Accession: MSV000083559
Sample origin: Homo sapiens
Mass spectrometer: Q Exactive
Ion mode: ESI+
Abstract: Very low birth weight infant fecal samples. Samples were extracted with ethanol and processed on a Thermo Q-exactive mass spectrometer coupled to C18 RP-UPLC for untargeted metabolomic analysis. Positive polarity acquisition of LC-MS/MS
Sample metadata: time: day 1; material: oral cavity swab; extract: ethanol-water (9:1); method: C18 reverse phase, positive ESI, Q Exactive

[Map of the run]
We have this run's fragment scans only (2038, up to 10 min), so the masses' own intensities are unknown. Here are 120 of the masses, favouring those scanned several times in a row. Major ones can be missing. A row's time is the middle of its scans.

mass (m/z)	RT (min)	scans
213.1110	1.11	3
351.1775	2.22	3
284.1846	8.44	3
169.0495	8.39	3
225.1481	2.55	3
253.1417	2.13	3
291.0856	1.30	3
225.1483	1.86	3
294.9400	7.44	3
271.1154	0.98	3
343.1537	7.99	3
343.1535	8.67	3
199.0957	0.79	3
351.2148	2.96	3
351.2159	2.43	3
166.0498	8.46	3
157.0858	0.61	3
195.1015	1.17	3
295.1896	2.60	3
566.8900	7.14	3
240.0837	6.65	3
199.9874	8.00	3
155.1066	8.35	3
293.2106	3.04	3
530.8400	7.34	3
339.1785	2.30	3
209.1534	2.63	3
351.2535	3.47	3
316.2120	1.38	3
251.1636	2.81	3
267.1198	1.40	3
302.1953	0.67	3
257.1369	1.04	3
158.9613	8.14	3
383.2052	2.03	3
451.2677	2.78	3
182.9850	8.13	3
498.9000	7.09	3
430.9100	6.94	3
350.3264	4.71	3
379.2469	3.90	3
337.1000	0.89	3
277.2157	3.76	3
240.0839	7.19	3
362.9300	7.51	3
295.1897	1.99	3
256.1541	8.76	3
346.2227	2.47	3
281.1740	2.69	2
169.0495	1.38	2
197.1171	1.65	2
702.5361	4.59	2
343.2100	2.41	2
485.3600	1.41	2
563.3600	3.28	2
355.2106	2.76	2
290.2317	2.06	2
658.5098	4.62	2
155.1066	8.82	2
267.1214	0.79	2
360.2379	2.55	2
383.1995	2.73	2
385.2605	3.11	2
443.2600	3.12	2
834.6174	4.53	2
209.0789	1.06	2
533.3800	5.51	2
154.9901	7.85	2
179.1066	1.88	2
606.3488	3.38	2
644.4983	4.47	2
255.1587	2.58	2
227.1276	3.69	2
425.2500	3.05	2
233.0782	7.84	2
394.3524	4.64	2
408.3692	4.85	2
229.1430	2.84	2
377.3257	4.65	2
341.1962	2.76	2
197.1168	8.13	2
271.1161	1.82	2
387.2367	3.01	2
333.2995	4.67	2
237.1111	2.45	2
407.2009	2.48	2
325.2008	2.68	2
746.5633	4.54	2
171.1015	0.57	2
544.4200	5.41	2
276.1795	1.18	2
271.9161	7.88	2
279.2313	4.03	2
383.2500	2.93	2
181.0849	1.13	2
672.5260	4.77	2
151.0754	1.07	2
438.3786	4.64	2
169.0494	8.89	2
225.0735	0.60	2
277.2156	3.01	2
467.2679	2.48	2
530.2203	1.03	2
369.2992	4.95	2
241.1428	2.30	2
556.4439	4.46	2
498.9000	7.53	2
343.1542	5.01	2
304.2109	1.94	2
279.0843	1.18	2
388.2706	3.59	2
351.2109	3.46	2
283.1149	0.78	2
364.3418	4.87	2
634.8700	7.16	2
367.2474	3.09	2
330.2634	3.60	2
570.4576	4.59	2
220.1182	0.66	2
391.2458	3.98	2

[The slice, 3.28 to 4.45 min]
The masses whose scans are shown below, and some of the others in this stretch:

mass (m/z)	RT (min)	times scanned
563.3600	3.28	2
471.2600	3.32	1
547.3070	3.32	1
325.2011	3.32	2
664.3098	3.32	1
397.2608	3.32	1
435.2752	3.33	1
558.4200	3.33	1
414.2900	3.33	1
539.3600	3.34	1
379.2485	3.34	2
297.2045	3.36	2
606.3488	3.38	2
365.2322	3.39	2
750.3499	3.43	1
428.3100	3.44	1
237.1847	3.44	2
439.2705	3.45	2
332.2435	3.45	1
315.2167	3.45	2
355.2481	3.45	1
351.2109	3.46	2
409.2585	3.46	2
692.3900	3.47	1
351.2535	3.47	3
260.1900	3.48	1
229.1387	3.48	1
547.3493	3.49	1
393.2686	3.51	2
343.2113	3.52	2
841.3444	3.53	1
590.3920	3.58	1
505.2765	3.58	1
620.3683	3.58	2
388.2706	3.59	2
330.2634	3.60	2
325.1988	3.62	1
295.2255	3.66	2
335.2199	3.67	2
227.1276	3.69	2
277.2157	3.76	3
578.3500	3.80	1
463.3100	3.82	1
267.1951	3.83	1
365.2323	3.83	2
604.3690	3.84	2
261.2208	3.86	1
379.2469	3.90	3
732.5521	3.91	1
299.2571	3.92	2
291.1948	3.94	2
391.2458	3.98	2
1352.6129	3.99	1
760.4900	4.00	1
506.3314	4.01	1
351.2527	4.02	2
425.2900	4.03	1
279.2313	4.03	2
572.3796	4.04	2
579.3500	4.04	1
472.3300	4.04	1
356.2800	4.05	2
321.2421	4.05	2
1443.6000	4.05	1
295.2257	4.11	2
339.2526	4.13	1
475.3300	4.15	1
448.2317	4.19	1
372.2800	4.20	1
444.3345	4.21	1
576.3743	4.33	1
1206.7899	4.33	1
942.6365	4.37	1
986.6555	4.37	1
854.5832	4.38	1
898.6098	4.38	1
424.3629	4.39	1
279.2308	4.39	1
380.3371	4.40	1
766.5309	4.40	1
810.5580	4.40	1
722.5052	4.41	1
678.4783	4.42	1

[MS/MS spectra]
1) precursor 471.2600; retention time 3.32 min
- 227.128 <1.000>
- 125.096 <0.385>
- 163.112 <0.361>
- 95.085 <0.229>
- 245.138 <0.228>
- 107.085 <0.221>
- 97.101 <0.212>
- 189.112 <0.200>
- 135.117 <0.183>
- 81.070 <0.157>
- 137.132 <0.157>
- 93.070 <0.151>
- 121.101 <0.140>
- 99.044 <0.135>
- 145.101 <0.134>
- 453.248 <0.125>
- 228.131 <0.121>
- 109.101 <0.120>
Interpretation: Ion C24H39O9+, likely [M+H]+ of C24H38O9; structure open.
Annotated peaks: 453.248: C24H37O8+ | 245.138: C12H21O5+ | 227.128: C12H19O4+ | 189.112: C9H17O4+ | 163.112: C11H15O+ | 145.101: C11H13+ | 137.132: C10H17+ | 135.117: C10H15+ | 109.101: C8H13+ | 107.085: C8H11+ | 99.044: C5H7O2+ | 97.101: C7H13+ | 95.085: C7H11+ | 93.070: C7H9+ | 81.070: C6H9+

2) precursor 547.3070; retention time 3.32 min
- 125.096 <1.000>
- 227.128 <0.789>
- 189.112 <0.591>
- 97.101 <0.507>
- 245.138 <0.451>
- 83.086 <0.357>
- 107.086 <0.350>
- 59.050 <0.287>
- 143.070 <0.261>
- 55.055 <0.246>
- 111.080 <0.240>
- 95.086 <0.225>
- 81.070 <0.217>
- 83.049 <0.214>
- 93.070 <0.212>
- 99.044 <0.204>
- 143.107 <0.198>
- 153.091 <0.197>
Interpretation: Ion C27H47O11+, likely [M+H]+ of C27H46O11; structure open. This scan alone may not settle the call.
Annotated peaks: 245.138: C12H21O5+ | 227.128: C12H19O4+ | 189.112: C9H17O4+ | 153.091: C9H13O2+ | 143.107: C8H15O2+ | 143.070: C7H11O3+ | 111.080: C7H11O+ | 107.086: C8H11+ | 99.044: C5H7O2+ | 97.101: C7H13+ | 95.086: C7H11+ | 93.070: C7H9+ | 83.086: C6H11+ | 83.049: C5H7O+ | 81.070: C6H9+ | 59.050: C3H7O+ | 55.055: C4H7+

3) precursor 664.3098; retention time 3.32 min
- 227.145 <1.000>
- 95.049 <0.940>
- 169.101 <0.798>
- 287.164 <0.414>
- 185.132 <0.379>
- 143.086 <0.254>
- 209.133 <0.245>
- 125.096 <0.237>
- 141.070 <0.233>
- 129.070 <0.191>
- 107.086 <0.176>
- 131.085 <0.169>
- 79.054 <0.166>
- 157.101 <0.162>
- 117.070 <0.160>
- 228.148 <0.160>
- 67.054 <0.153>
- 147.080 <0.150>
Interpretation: Ion formula probably C37H46NO10+. This scan alone may not settle the call.
Annotated peaks: 287.164: C18H23O3+ | 209.133: C16H17+ | 185.132: C14H17+ | 169.101: C13H13+ | 157.101: C12H13+ | 147.080: C10H11O+ | 143.086: C11H11+ | 141.070: C11H9+ | 131.085: C10H11+ | 129.070: C10H9+ | 117.070: C9H9+ | 107.086: C8H11+ | 95.049: C6H7O+ | 79.054: C6H7+ | 67.054: C5H7+

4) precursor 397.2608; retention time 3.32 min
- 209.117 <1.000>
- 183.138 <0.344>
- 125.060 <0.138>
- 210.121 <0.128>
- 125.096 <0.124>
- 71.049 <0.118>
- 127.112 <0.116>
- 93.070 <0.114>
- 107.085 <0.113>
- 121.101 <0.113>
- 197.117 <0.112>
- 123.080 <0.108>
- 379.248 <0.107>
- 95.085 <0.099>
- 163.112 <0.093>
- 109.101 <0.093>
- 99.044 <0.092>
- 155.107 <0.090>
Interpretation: Ion C22H37O6+, likely [M+H]+ of C22H36O6; structure open.
Annotated peaks: 379.248: C22H35O5+ | 209.117: C12H17O3+ | 197.117: C11H17O3+ | 183.138: C11H19O2+ | 163.112: C11H15O+ | 155.107: C9H15O2+ | 127.112: C8H15O+ | 125.060: C7H9O2+ | 109.101: C8H13+ | 107.085: C8H11+ | 99.044: C5H7O2+ | 95.085: C7H11+ | 93.070: C7H9+ | 71.049: C4H7O+

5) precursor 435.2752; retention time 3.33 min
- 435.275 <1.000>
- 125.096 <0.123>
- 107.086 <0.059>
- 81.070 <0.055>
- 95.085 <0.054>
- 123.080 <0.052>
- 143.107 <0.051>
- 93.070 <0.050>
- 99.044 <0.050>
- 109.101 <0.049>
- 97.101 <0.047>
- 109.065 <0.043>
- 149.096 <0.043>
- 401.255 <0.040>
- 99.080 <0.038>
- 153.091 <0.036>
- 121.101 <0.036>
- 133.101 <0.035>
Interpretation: Ranked ion formulas (unconfirmed): C25H39O6+, score 0.63; C26H35N4O2+, score 0.32. Under C25H39O6+: fragment formulas: 153.091 C9H13O2+, 143.107 C8H15O2+, 109.101 C8H13+, 109.065 C7H9O+, 107.086 C8H11+, 99.080 C6H11O+, 99.044 C5H7O2+, 97.101 C7H13+, 95.085 C7H11+, 93.070 C7H9+, 81.070 C6H9+. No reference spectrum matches. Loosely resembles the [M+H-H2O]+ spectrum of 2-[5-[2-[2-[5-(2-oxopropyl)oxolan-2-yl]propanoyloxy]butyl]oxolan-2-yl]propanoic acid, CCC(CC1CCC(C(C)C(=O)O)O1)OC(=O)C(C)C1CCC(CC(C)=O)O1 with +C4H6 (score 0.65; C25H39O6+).

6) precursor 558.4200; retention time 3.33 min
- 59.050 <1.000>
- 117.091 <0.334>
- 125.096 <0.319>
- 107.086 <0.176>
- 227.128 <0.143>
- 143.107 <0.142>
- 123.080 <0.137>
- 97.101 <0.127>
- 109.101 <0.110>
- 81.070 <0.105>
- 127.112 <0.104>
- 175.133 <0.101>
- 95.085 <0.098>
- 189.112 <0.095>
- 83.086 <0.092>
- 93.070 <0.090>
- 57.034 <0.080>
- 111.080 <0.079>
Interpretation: Likely PPG (9), CC(O)COC(C)COC(C)COC(C)COC(C)COC(C)COC(C)COC(C)COC(C)CO (C27H56O10, [M+NH4]+). Likely class: Organooxygen compounds.
Annotated peaks: 227.128: C12H19O4+ | 189.112: C9H17O4+ | 175.133: C9H19O3+ | 143.107: C8H15O2+ | 127.112: C8H15O+ | 117.091: C6H13O2+ | 111.080: C7H11O+ | 109.101: C8H13+ | 107.086: C8H11+ | 97.101: C7H13+ | 95.085: C7H11+ | 93.070: C7H9+ | 83.086: C6H11+ | 81.070: C6H9+ | 59.050: C3H7O+ | 57.034: C3H5O+
Chance of each structure for C27H56O10 [M+NH4]+: PPG (9), CC(O)COC(C)COC(C)COC(C)COC(C)COC(C)COC(C)COC(C)COC(C)CO: 88% | not listed: 12%

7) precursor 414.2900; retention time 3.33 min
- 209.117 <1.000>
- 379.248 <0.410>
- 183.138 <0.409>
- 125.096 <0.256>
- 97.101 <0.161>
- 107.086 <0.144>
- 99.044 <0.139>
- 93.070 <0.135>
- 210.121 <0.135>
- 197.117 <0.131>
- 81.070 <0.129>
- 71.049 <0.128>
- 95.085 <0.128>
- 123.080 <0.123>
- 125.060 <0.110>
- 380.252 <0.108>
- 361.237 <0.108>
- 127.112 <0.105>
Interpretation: Elutes with scan 4, and together they fit one molecule, C22H36O6, as [M+H]+ there and [M+NH4]+ here. Going by this scan only: Low-mass fragments fit 107.086 C8H11+, 97.101 C7H13+, 95.085 C7H11+, 93.070 C7H9+, 81.070 C6H9+, 71.049 C4H7O+. No formula scored well. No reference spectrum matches.

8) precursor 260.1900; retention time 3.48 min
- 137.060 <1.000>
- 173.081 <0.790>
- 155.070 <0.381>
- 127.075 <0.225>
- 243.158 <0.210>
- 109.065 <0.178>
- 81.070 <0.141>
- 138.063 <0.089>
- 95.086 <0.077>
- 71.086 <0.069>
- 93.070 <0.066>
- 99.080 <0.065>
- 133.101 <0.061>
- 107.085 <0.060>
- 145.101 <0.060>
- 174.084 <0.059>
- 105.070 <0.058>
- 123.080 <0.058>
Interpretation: Low-mass fragments fit 95.086 C7H11+, 81.070 C6H9+, 71.086 C5H11+. No formula scored well. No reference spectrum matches.

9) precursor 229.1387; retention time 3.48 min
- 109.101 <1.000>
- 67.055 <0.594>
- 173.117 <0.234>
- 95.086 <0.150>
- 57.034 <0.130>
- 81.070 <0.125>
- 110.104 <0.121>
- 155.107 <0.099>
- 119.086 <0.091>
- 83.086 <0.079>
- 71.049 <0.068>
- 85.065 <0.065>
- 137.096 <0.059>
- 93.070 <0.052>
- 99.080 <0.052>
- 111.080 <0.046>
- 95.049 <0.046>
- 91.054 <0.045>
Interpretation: Low-mass fragments fit 109.101 C8H13+, 95.086 C7H11+, 93.070 C7H9+, 83.086 C6H11+, 81.070 C6H9+, 71.049 C4H7O+, 67.055 C5H7+, 57.034 C3H5O+. No formula scored well. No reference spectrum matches.

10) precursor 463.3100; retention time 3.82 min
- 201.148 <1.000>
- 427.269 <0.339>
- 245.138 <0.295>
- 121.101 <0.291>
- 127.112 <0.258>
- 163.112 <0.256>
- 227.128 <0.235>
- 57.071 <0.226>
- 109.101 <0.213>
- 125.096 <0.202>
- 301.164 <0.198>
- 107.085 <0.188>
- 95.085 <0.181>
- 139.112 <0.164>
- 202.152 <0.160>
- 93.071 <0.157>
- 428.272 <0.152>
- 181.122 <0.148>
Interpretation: Ion formula probably C23H44NO8+. What was isolated is the M+1 isotope of that ion.

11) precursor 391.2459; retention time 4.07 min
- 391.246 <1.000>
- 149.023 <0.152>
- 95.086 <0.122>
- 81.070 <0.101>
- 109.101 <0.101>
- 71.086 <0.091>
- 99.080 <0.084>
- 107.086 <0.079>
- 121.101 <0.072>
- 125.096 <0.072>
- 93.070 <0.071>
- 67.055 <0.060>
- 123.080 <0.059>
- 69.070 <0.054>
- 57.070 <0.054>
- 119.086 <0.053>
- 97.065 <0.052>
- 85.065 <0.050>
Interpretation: Ion C21H36NaO5+, likely [M+Na]+ of C21H36O5; structure open.
Annotated peaks: 391.246: C21H36NaO5+ precursor | 149.023: C8H5O3+ | 119.086: C9H11+ | 109.101: C8H13+ | 107.086: C8H11+ | 99.080: C6H11O+ | 97.065: C6H9O+ | 95.086: C7H11+ | 93.070: C7H9+ | 85.065: C5H9O+ | 81.070: C6H9+ | 71.086: C5H11+ | 69.070: C5H9+ | 67.055: C5H7+ | 57.070: C4H9+

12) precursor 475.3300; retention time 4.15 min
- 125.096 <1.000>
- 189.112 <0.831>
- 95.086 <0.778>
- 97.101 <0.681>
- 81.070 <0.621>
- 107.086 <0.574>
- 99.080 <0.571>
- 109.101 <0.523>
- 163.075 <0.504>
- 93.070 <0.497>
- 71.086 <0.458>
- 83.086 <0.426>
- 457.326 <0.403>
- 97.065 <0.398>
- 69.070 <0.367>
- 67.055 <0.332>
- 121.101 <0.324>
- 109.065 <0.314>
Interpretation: Low-mass fragments fit 109.101 C8H13+, 107.086 C8H11+, 97.101 C7H13+, 95.086 C7H11+, 93.070 C7H9+, 83.086 C6H11+, 81.070 C6H9+, 71.086 C5H11+, 69.070 C5H9+, 67.055 C5H7+. No formula scored well. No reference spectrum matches.

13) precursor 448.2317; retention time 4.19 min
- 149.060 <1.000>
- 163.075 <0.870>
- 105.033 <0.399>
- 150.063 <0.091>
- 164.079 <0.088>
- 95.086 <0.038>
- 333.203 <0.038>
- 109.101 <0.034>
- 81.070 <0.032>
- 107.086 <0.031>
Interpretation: Ion C24H34NO7+, likely [M+NH4]+ of C24H30O7; structure open. Likely class: Benzene and substituted derivatives.
Annotated peaks: 163.075: C10H11O2+ | 149.060: C9H9O2+ | 105.033: C7H5O+

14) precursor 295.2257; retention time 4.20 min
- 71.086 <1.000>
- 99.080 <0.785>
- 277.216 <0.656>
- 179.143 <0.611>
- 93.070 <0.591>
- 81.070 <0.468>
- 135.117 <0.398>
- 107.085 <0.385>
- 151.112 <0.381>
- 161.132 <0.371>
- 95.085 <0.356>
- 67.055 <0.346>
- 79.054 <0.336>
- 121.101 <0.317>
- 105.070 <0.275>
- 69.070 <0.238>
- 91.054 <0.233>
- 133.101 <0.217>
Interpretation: A weak lead: FA 18:3;O, C18H30O3, [M+H]+.
Annotated peaks: 277.216: C18H29O2+ | 179.143: C12H19O+ | 161.132: C12H17+ | 151.112: C10H15O+ | 135.117: C10H15+ | 107.085: C8H11+ | 105.070: C8H9+ | 99.080: C6H11O+ | 95.085: C7H11+ | 93.070: C7H9+ | 91.054: C7H7+ | 81.070: C6H9+ | 79.054: C6H7+ | 71.086: C5H11+ | 69.070: C5H9+ | 67.055: C5H7+

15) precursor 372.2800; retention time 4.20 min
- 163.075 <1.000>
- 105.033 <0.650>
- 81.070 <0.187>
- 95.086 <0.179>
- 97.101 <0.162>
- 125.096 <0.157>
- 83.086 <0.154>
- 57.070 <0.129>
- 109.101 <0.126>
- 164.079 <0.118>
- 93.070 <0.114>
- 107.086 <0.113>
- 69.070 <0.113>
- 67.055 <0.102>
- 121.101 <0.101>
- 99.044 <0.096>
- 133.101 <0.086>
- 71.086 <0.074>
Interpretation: Ion formula probably C21H39O5+. What was isolated is the M+1 isotope of that ion.

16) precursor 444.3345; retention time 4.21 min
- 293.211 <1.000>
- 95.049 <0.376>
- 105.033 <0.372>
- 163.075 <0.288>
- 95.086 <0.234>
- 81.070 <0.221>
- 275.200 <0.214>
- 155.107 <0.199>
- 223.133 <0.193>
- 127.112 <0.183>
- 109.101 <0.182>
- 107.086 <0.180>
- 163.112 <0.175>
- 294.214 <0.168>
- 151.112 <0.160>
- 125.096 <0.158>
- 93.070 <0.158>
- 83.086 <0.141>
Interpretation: Ion formula probably C24H46NO6+. This scan alone may not settle the call.
Annotated peaks: 223.133: C13H19O3+ | 163.112: C11H15O+ | 163.075: C10H11O2+ | 155.107: C9H15O2+ | 151.112: C10H15O+ | 127.112: C8H15O+ | 109.101: C8H13+ | 107.086: C8H11+ | 105.033: C7H5O+ | 95.086: C7H11+ | 95.049: C6H7O+ | 93.070: C7H9+ | 83.086: C6H11+ | 81.070: C6H9+
Chance of each structure for C24H42O6 [M+NH4]+: CC(C)(C)CC(C)(C)c1ccc(OCCOCCOCCOCCOCCO)cc1: 41% | not listed: 59%

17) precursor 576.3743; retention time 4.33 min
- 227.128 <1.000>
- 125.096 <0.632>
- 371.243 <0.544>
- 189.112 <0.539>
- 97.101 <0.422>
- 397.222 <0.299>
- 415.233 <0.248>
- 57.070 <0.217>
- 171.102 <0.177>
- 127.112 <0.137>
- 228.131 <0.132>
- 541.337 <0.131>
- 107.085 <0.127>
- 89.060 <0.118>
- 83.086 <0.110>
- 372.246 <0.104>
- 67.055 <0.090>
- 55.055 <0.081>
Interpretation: Ion formula probably C29H54NO10+.
Annotated peaks: 541.337: C29H49O9+ | 415.233: C21H35O8+ | 371.243: C20H35O6+ | 227.128: C12H19O4+ | 189.112: C9H17O4+ | 171.102: C9H15O3+ | 127.112: C8H15O+ | 107.085: C8H11+ | 97.101: C7H13+ | 89.060: C4H9O2+ | 83.086: C6H11+ | 67.055: C5H7+ | 57.070: C4H9+ | 55.055: C4H7+

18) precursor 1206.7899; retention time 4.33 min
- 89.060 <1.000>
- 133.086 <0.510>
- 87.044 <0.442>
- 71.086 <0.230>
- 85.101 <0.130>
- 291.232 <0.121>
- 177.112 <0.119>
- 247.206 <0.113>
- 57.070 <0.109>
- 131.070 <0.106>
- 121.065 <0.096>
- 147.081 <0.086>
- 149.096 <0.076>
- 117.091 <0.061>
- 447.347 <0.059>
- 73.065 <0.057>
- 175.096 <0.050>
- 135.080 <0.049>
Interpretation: Likely CCCCCCCCCc1ccc(OCCOCCOCCOCCOCCOCCOCCOCCOCCOCCOCCOCCOCCOCCOCCOCCOCCOCCOCCOCCOCCOCCO)cc1 (C59H112O23, [M+NH4]+).
Annotated peaks: 447.347: C28H47O4+ | 291.232: C19H31O2+ from *CCOCCOc1ccc(CCCCCCCCC)cc1 | 247.206: C17H27O+ from *CCOc1ccc(CCCCCCCCC)cc1 | 177.112: C8H17O4+ from *CCOCCOCCOCCO | 175.096: C8H15O4+ | 147.081: C10H11O+ | 131.070: C6H11O3+ | 121.065: C8H9O+ | 117.091: C6H13O2+ | 89.060: C4H9O2+ from *CCOCCO | 87.044: C4H7O2+ | 85.101: C6H13+ from *CCCCCC | 73.065: C4H9O+ | 71.086: C5H11+ from *CCCCC | 57.070: C4H9+ from *CCCC
Chance of each structure for C59H112O23 [M+NH4]+: CCCCCCCCCc1ccc(OCCOCCOCCOCCOCCOCCOCCOCCOCCOCCOCCOCCOCCOCCOCCOCCOCCOCCOCCOCCOCCOCCO)cc1: 70% | not listed: 30%

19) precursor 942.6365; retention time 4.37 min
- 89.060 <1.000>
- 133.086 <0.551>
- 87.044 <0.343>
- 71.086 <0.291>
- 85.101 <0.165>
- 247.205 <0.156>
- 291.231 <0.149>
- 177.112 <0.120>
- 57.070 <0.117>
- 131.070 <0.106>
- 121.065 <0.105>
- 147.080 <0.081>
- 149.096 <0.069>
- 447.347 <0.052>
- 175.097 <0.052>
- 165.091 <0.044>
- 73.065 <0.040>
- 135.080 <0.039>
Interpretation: [M+NH4]+ of C47H88O17; a weak lead is CCCCCCCCCc1ccc(OCCOCCOCCOCCOCCOCCOCCOCCOCCOCCOCCOCCOCCOCCOCCOCCO)cc1 or something close to it.
Annotated peaks: 447.347: C28H47O4+ | 291.231: C19H31O2+ | 247.205: C17H27O+ | 177.112: C8H17O4+ | 175.097: C8H15O4+ | 165.091: C10H13O2+ | 147.080: C10H11O+ | 131.070: C6H11O3+ | 121.065: C8H9O+ | 89.060: C4H9O2+ | 87.044: C4H7O2+ | 85.101: C6H13+ | 71.086: C5H11+ | 57.070: C4H9+
Chance of each structure for C47H88O17 [M+NH4]+: CCCCCCCCCc1ccc(OCCOCCOCCOCCOCCOCCOCCOCCOCCOCCOCCOCCOCCOCCOCCOCCO)cc1: 37% | CCCCCCC(C)(C)c1ccc(OCCOCCOCCOCCOCCOCCOCCOCCOCCOCCOCCOCCOCCOCCOCCOCCO)cc1: 7% | CCCCCC(C)(CC)c1ccc(OCCOCCOCCOCCOCCOCCOCCOCCOCCOCCOCCOCCOCCOCCOCCOCCO)cc1: 6% | CCCC(C)(CC(C)C)c1ccc(OCCOCCOCCOCCOCCOCCOCCOCCOCCOCCOCCOCCOCCOCCOCCOCCO)cc1: 6% | not listed: 44%

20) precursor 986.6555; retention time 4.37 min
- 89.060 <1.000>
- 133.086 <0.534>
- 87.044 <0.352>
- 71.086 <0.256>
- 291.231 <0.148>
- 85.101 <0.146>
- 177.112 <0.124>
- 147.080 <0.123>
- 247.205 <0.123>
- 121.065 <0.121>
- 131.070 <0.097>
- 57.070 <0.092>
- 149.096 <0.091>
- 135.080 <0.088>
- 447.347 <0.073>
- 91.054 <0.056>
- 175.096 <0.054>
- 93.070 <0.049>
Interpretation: [M+NH4]+ of C49H92O18; a weak lead is CCCCCCCCCc1ccc(OCCOCCOCCOCCOCCOCCOCCOCCOCCOCCOCCOCCOCCOCCOCCOCCOCCO)cc1 or something close to it.
Annotated peaks: 447.347: C28H47O4+ | 291.231: C19H31O2+ | 247.205: C17H27O+ | 177.112: C8H17O4+ | 175.096: C8H15O4+ | 147.080: C10H11O+ | 131.070: C6H11O3+ | 121.065: C8H9O+ | 93.070: C7H9+ | 91.054: C7H7+ | 89.060: C4H9O2+ | 87.044: C4H7O2+ | 85.101: C6H13+ | 71.086: C5H11+ | 57.070: C4H9+
Chance of each structure for C49H92O18 [M+NH4]+: CCCCCCCCCc1ccc(OCCOCCOCCOCCOCCOCCOCCOCCOCCOCCOCCOCCOCCOCCOCCOCCOCCO)cc1: 37% | CCCCCCC(C)(C)c1ccc(OCCOCCOCCOCCOCCOCCOCCOCCOCCOCCOCCOCCOCCOCCOCCOCCOCCO)cc1: 8% | CCCCCC(C)(CC)c1ccc(OCCOCCOCCOCCOCCOCCOCCOCCOCCOCCOCCOCCOCCOCCOCCOCCOCCO)cc1: 7% | not listed: 48%

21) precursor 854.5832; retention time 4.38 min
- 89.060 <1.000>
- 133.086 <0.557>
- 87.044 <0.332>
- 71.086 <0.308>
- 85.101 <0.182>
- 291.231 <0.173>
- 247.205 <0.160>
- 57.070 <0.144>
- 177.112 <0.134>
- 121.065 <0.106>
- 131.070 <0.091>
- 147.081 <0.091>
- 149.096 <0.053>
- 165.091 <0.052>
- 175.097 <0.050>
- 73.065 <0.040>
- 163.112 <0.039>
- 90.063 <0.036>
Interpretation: [M+NH4]+ of C43H80O15; a weak lead is CCCCCCCCCc1ccc(OCCOCCOCCOCCOCCOCCOCCOCCOCCOCCOCCOCCOCCOCCO)cc1 or something close to it. Likely class: Phenol ethers.
Annotated peaks: 291.231: C19H31O2+ | 247.205: C17H27O+ | 177.112: C8H17O4+ | 175.097: C8H15O4+ | 165.091: C10H13O2+ | 147.081: C10H11O+ | 131.070: C6H11O3+ | 121.065: C8H9O+ | 89.060: C4H9O2+ | 87.044: C4H7O2+ | 85.101: C6H13+ | 73.065: C4H9O+ | 71.086: C5H11+ | 57.070: C4H9+
Chance of each structure for C43H80O15 [M+NH4]+: CCCCCCCCCc1ccc(OCCOCCOCCOCCOCCOCCOCCOCCOCCOCCOCCOCCOCCOCCO)cc1: 33% | CCC(C)CCC(CC)c1ccc(OCCOCCOCCOCCOCCOCCOCCOCCOCCOCCOCCOCCOCCOCCO)cc1: 6% | CCCCCCC(C)(C)c1ccc(OCCOCCOCCOCCOCCOCCOCCOCCOCCOCCOCCOCCOCCOCCO)cc1: 4% | not listed: 57%

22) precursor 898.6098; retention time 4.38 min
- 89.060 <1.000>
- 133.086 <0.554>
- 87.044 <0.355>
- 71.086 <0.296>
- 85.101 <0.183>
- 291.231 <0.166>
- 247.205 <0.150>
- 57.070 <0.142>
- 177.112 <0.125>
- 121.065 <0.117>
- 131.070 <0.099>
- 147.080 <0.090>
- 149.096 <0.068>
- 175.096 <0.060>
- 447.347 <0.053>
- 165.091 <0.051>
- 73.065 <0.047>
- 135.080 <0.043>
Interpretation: [M+NH4]+ of C45H84O16; a weak lead is CCCCCCCCCc1ccc(OCCOCCOCCOCCOCCOCCOCCOCCOCCOCCOCCOCCOCCOCCOCCO)cc1 or something close to it.
Annotated peaks: 447.347: C28H47O4+ | 291.231: C19H31O2+ | 247.205: C17H27O+ | 177.112: C8H17O4+ | 175.096: C8H15O4+ | 165.091: C10H13O2+ | 147.080: C10H11O+ | 131.070: C6H11O3+ | 121.065: C8H9O+ | 89.060: C4H9O2+ | 87.044: C4H7O2+ | 85.101: C6H13+ | 73.065: C4H9O+ | 71.086: C5H11+ | 57.070: C4H9+
Chance of each structure for C45H84O16 [M+NH4]+: CCCCCCCCCc1ccc(OCCOCCOCCOCCOCCOCCOCCOCCOCCOCCOCCOCCOCCOCCOCCO)cc1: 39% | CCC(C)CCC(CC)c1ccc(OCCOCCOCCOCCOCCOCCOCCOCCOCCOCCOCCOCCOCCOCCOCCO)cc1: 4% | not listed: 57%

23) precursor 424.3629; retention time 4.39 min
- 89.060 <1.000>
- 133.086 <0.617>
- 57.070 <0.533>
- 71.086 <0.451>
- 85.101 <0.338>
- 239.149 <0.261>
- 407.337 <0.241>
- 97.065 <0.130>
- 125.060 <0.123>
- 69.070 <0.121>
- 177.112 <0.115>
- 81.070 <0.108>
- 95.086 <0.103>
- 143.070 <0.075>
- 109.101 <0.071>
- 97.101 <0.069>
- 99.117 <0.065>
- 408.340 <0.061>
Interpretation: [M+NH4]+ of C22H46O6; a weak lead is Laureth-5, CCCCCCCCCCCCOCCOCCOCCOCCOCCO or something close to it. Likely class: Organooxygen compounds.
Annotated peaks: 407.337: C22H47O6+ | 239.149: C10H23O6+ | 143.070: C7H11O3+ | 125.060: C7H9O2+ | 109.101: C8H13+ | 99.117: C7H15+ | 97.101: C7H13+ | 97.065: C6H9O+ | 95.086: C7H11+ | 85.101: C6H13+ | 81.070: C6H9+ | 71.086: C5H11+ | 69.070: C5H9+ | 57.070: C4H9+

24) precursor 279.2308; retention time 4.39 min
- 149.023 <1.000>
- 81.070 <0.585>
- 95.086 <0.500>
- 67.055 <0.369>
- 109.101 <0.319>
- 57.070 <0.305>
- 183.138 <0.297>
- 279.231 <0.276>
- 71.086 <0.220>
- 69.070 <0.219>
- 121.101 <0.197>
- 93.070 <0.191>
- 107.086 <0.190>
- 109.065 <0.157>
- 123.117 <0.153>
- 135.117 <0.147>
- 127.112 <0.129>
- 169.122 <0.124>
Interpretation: The ion is C18H31O2+. Likely class: Fatty Acyls.
Annotated peaks: 279.231: C18H31O2+ precursor | 183.138: C11H19O2+ | 169.122: C10H17O2+ | 135.117: C10H15+ | 127.112: C8H15O+ | 123.117: C9H15+ | 109.101: C8H13+ | 109.065: C7H9O+ | 107.086: C8H11+ | 95.086: C7H11+ | 93.070: C7H9+ | 81.070: C6H9+ | 71.086: C5H11+ | 69.070: C5H9+ | 67.055: C5H7+ | 57.070: C4H9+

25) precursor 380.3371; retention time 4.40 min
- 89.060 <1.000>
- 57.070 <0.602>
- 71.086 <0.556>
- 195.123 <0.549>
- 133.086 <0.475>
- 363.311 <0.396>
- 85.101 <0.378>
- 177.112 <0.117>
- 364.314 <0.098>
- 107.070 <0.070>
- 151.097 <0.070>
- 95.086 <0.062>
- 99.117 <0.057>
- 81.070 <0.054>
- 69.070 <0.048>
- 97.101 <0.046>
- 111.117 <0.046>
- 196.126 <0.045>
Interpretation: Likely 3,6,9,12-Tetraoxatetracosan-1-ol, CCCCCCCCCCCCOCCOCCOCCOCCO or a close isomer (C20H42O5, [M+NH4]+). Likely class: Organooxygen compounds.
Annotated peaks: 363.311: C20H43O5+ | 195.123: C8H19O5+ | 151.097: C6H15O4+ | 111.117: C8H15+ | 107.070: C4H11O3+ | 99.117: C7H15+ | 97.101: C7H13+ | 95.086: C7H11+ | 85.101: C6H13+ | 81.070: C6H9+ | 71.086: C5H11+ | 69.070: C5H9+ | 57.070: C4H9+

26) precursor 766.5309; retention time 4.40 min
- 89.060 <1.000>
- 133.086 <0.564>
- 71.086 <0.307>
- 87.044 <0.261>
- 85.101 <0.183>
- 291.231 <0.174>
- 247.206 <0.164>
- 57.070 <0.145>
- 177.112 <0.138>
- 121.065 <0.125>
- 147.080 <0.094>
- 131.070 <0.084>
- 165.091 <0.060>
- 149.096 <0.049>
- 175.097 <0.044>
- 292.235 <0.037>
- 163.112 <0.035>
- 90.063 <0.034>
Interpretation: [M+NH4]+ of C39H72O13; a weak lead is CCCCCCCCCc1ccc(OCCOCCOCCOCCOCCOCCOCCOCCOCCOCCOCCOCCO)cc1 or something close to it.
Annotated peaks: 291.231: C19H31O2+ | 247.206: C17H27O+ | 177.112: C8H17O4+ | 175.097: C8H15O4+ | 165.091: C10H13O2+ | 147.080: C10H11O+ | 131.070: C6H11O3+ | 121.065: C8H9O+ | 89.060: C4H9O2+ | 87.044: C4H7O2+ | 85.101: C6H13+ | 71.086: C5H11+ | 57.070: C4H9+
Chance of each structure for C39H72O13 [M+NH4]+: CCCCCCCCCc1ccc(OCCOCCOCCOCCOCCOCCOCCOCCOCCOCCOCCOCCO)cc1: 33% | CCCCCCC(C)(C)c1ccc(OCCOCCOCCOCCOCCOCCOCCOCCOCCOCCOCCOCCO)cc1: 4% | not listed: 63%

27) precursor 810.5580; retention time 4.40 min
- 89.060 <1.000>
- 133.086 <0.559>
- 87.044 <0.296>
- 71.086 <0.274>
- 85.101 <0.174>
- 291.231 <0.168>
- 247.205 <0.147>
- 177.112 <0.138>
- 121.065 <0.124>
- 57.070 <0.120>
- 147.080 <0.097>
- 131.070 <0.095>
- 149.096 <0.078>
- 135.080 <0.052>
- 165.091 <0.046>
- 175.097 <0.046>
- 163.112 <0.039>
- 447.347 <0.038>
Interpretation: [M+NH4]+ of C41H76O14; a weak lead is CCCCCCCCCc1ccc(OCCOCCOCCOCCOCCOCCOCCOCCOCCOCCOCCOCCOCCO)cc1 or something close to it.
Annotated peaks: 291.231: C19H31O2+ | 247.205: C17H27O+ | 177.112: C8H17O4+ | 175.097: C8H15O4+ | 165.091: C10H13O2+ | 147.080: C10H11O+ | 131.070: C6H11O3+ | 121.065: C8H9O+ | 89.060: C4H9O2+ | 87.044: C4H7O2+ | 85.101: C6H13+ | 71.086: C5H11+ | 57.070: C4H9+
Chance of each structure for C41H76O14 [M+NH4]+: CCCCCCCCCc1ccc(OCCOCCOCCOCCOCCOCCOCCOCCOCCOCCOCCOCCOCCO)cc1: 23% | CCCCCCC(C)(C)c1ccc(OCCOCCOCCOCCOCCOCCOCCOCCOCCOCCOCCOCCOCCO)cc1: 5% | CCC(C)CCC(CC)c1ccc(OCCOCCOCCOCCOCCOCCOCCOCCOCCOCCOCCOCCOCCO)cc1: 5% | CCCCCC(C)(CC)c1ccc(OCCOCCOCCOCCOCCOCCOCCOCCOCCOCCOCCOCCOCCO)cc1: 3% | not listed: 64%

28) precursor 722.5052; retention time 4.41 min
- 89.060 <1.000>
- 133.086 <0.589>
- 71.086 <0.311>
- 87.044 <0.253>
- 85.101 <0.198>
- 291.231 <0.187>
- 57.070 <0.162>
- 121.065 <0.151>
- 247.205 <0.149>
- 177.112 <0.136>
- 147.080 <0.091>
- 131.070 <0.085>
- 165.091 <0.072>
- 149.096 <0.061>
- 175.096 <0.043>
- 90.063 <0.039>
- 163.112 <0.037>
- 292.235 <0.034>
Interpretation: [M+NH4]+ of C37H68O12; a weak lead is CCCCCCCCCc1ccc(OCCOCCOCCOCCOCCOCCOCCOCCOCCOCCOCCO)cc1 or something close to it. Likely class: Phenol ethers.
Annotated peaks: 291.231: C19H31O2+ | 247.205: C17H27O+ | 177.112: C8H17O4+ | 175.096: C8H15O4+ | 165.091: C10H13O2+ | 147.080: C10H11O+ | 131.070: C6H11O3+ | 121.065: C8H9O+ | 89.060: C4H9O2+ | 87.044: C4H7O2+ | 85.101: C6H13+ | 71.086: C5H11+ | 57.070: C4H9+
Chance of each structure for C37H68O12 [M+NH4]+: CCCCCCCCCc1ccc(OCCOCCOCCOCCOCCOCCOCCOCCOCCOCCOCCO)cc1: 37% | CCCCCCC(C)(C)c1ccc(OCCOCCOCCOCCOCCOCCOCCOCCOCCOCCOCCO)cc1: 11% | CCC(C)CCC(CC)c1ccc(OCCOCCOCCOCCOCCOCCOCCOCCOCCOCCOCCO)cc1: 6% | not listed: 46%

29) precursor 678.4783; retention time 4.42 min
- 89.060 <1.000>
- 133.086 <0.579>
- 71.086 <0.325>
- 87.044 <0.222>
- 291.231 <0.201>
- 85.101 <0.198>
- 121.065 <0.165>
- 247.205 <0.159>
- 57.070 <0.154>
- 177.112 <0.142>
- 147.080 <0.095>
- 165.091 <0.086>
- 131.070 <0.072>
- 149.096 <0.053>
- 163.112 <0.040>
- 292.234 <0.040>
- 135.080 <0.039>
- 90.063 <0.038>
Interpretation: [M+NH4]+ of C35H64O11; a weak lead is CCCCCCCCCc1ccc(OCCOCCOCCOCCOCCOCCOCCOCCOCCOCCO)cc1 or something close to it.
Annotated peaks: 291.231: C19H31O2+ | 247.205: C17H27O+ | 177.112: C8H17O4+ | 165.091: C10H13O2+ | 147.080: C10H11O+ | 131.070: C6H11O3+ | 121.065: C8H9O+ | 89.060: C4H9O2+ | 87.044: C4H7O2+ | 85.101: C6H13+ | 71.086: C5H11+ | 57.070: C4H9+
Chance of each structure for C35H64O11 [M+NH4]+: CCCCCCCCCc1ccc(OCCOCCOCCOCCOCCOCCOCCOCCOCCOCCO)cc1: 18% | CCCCCCC(C)(C)c1ccc(OCCOCCOCCOCCOCCOCCOCCOCCOCCOCCO)cc1: 14% | CC(C)CC(C)CC(C)c1ccc(OCCOCCOCCOCCOCCOCCOCCOCCOCCOCCO)cc1: 6% | not listed: 62%

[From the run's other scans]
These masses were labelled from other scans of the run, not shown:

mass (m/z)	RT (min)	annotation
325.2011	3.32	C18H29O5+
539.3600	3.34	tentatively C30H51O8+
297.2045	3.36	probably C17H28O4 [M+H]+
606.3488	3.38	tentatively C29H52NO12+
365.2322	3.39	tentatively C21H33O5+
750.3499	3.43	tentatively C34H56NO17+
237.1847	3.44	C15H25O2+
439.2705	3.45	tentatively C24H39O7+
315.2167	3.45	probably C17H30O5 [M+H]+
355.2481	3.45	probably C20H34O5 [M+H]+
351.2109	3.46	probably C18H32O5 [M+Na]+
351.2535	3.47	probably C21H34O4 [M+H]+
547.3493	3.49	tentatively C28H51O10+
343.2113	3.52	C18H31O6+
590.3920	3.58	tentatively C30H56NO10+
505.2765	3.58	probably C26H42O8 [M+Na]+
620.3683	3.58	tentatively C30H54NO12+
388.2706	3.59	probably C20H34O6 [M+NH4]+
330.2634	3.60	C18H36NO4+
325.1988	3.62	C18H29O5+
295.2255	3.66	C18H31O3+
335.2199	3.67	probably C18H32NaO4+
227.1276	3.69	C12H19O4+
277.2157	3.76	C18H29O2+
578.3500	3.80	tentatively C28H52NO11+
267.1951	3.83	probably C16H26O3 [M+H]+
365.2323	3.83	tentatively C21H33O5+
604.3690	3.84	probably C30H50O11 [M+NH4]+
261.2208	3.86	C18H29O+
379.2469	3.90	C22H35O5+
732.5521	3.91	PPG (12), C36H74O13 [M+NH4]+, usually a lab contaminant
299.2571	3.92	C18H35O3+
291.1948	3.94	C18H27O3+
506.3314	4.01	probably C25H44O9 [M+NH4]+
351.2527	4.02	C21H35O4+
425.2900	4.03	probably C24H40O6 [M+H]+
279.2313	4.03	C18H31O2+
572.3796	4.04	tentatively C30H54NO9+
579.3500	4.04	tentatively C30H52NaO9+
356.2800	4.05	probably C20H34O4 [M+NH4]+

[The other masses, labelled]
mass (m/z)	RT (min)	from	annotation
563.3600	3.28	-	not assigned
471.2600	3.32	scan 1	probably C24H38O9 [M+H]+
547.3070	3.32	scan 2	probably C27H46O11 [M+H]+
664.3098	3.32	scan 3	tentatively C37H46NO10+
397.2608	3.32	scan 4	probably C22H36O6 [M+H]+
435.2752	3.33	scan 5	not assigned
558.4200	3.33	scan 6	likely PPG (9), C27H56O10 [M+NH4]+, usually a lab contaminant
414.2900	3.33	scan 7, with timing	probably [M+NH4]+ of the molecule that gives 397.2608 (C22H36O6)
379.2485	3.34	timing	probably [M+H-H2O]+ of the molecule that gives 397.2608 (C22H36O6)
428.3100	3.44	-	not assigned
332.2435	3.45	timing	probably [M+NH4]+ of the molecule that gives 315.2167 (C17H30O5)
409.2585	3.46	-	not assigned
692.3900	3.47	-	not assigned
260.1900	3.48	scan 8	not assigned
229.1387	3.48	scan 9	not assigned
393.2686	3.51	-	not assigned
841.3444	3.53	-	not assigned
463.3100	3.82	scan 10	perhaps an isotope peak of C23H44NO8+
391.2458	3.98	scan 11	probably C21H36O5 [M+Na]+
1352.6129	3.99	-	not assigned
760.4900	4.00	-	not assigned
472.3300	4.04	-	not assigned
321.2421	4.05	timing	probably [M+H-H2O]+ of the molecule that gives 356.2800 (C20H34O4)
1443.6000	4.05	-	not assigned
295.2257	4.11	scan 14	tentatively FA 18:3;O, C18H30O3 [M+H]+
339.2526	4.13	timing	probably [M+H]+ of the molecule that gives 356.2800 (C20H34O4)
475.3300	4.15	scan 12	not assigned
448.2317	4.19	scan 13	probably C24H30O7 [M+NH4]+
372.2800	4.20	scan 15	perhaps an isotope peak of C21H39O5+
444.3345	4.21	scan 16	tentatively C24H46NO6+
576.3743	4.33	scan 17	tentatively C29H54NO10+
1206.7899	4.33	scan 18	likely CCCCCCCCCc1ccc(OCCOCCOCCOCCOCCOCCOCCOCCOCCOCCOCCOCCOCCOCCOCCOCCOCCOCCOCCOCCOCCOCCO)cc1, C59H112O23 [M+NH4]+, usually a lab contaminant
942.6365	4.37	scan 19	tentatively CCCCCCCCCc1ccc(OCCOCCOCCOCCOCCOCCOCCOCCOCCOCCOCCOCCOCCOCCOCCOCCO)cc1 or an isomer, C47H88O17 [M+NH4]+, usually a lab contaminant
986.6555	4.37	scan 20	tentatively CCCCCCCCCc1ccc(OCCOCCOCCOCCOCCOCCOCCOCCOCCOCCOCCOCCOCCOCCOCCOCCOCCO)cc1 or an isomer, C49H92O18 [M+NH4]+, usually a lab contaminant
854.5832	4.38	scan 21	tentatively CCCCCCCCCc1ccc(OCCOCCOCCOCCOCCOCCOCCOCCOCCOCCOCCOCCOCCOCCO)cc1 or an isomer, C43H80O15 [M+NH4]+, usually a lab contaminant
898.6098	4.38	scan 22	tentatively CCCCCCCCCc1ccc(OCCOCCOCCOCCOCCOCCOCCOCCOCCOCCOCCOCCOCCOCCOCCO)cc1 or an isomer, C45H84O16 [M+NH4]+, usually a lab contaminant
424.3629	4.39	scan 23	tentatively Laureth-5 or an isomer, C22H46O6 [M+NH4]+, usually a lab contaminant
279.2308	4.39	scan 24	C18H31O2+
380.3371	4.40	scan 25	likely 3,6,9,12-Tetraoxatetracosan-1-ol or an isomer, C20H42O5 [M+NH4]+, usually a lab contaminant
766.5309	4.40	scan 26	tentatively CCCCCCCCCc1ccc(OCCOCCOCCOCCOCCOCCOCCOCCOCCOCCOCCOCCO)cc1 or an isomer, C39H72O13 [M+NH4]+, usually a lab contaminant
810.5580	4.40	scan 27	tentatively CCCCCCCCCc1ccc(OCCOCCOCCOCCOCCOCCOCCOCCOCCOCCOCCOCCOCCO)cc1 or an isomer, C41H76O14 [M+NH4]+, usually a lab contaminant
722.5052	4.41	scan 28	tentatively CCCCCCCCCc1ccc(OCCOCCOCCOCCOCCOCCOCCOCCOCCOCCOCCO)cc1 or an isomer, C37H68O12 [M+NH4]+, usually a lab contaminant
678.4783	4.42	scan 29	tentatively CCCCCCCCCc1ccc(OCCOCCOCCOCCOCCOCCOCCOCCOCCOCCO)cc1 or an isomer, C35H64O11 [M+NH4]+, usually a lab contaminant

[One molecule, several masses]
- At 3.32 min, 3 masses probably come from one molecule, C22H36O6: 397.2608 [M+H]+, 414.2900 [M+NH4]+ and 379.2485 [M+H-H2O]+.
- At 3.45 min, 2 masses probably come from one molecule, C17H30O5: 315.2167 [M+H]+ and 332.2435 [M+NH4]+.
- At 4.05 min, 3 masses probably come from one molecule, C20H34O4: 356.2800 [M+NH4]+, 339.2526 [M+H]+ and 321.2421 [M+H-H2O]+.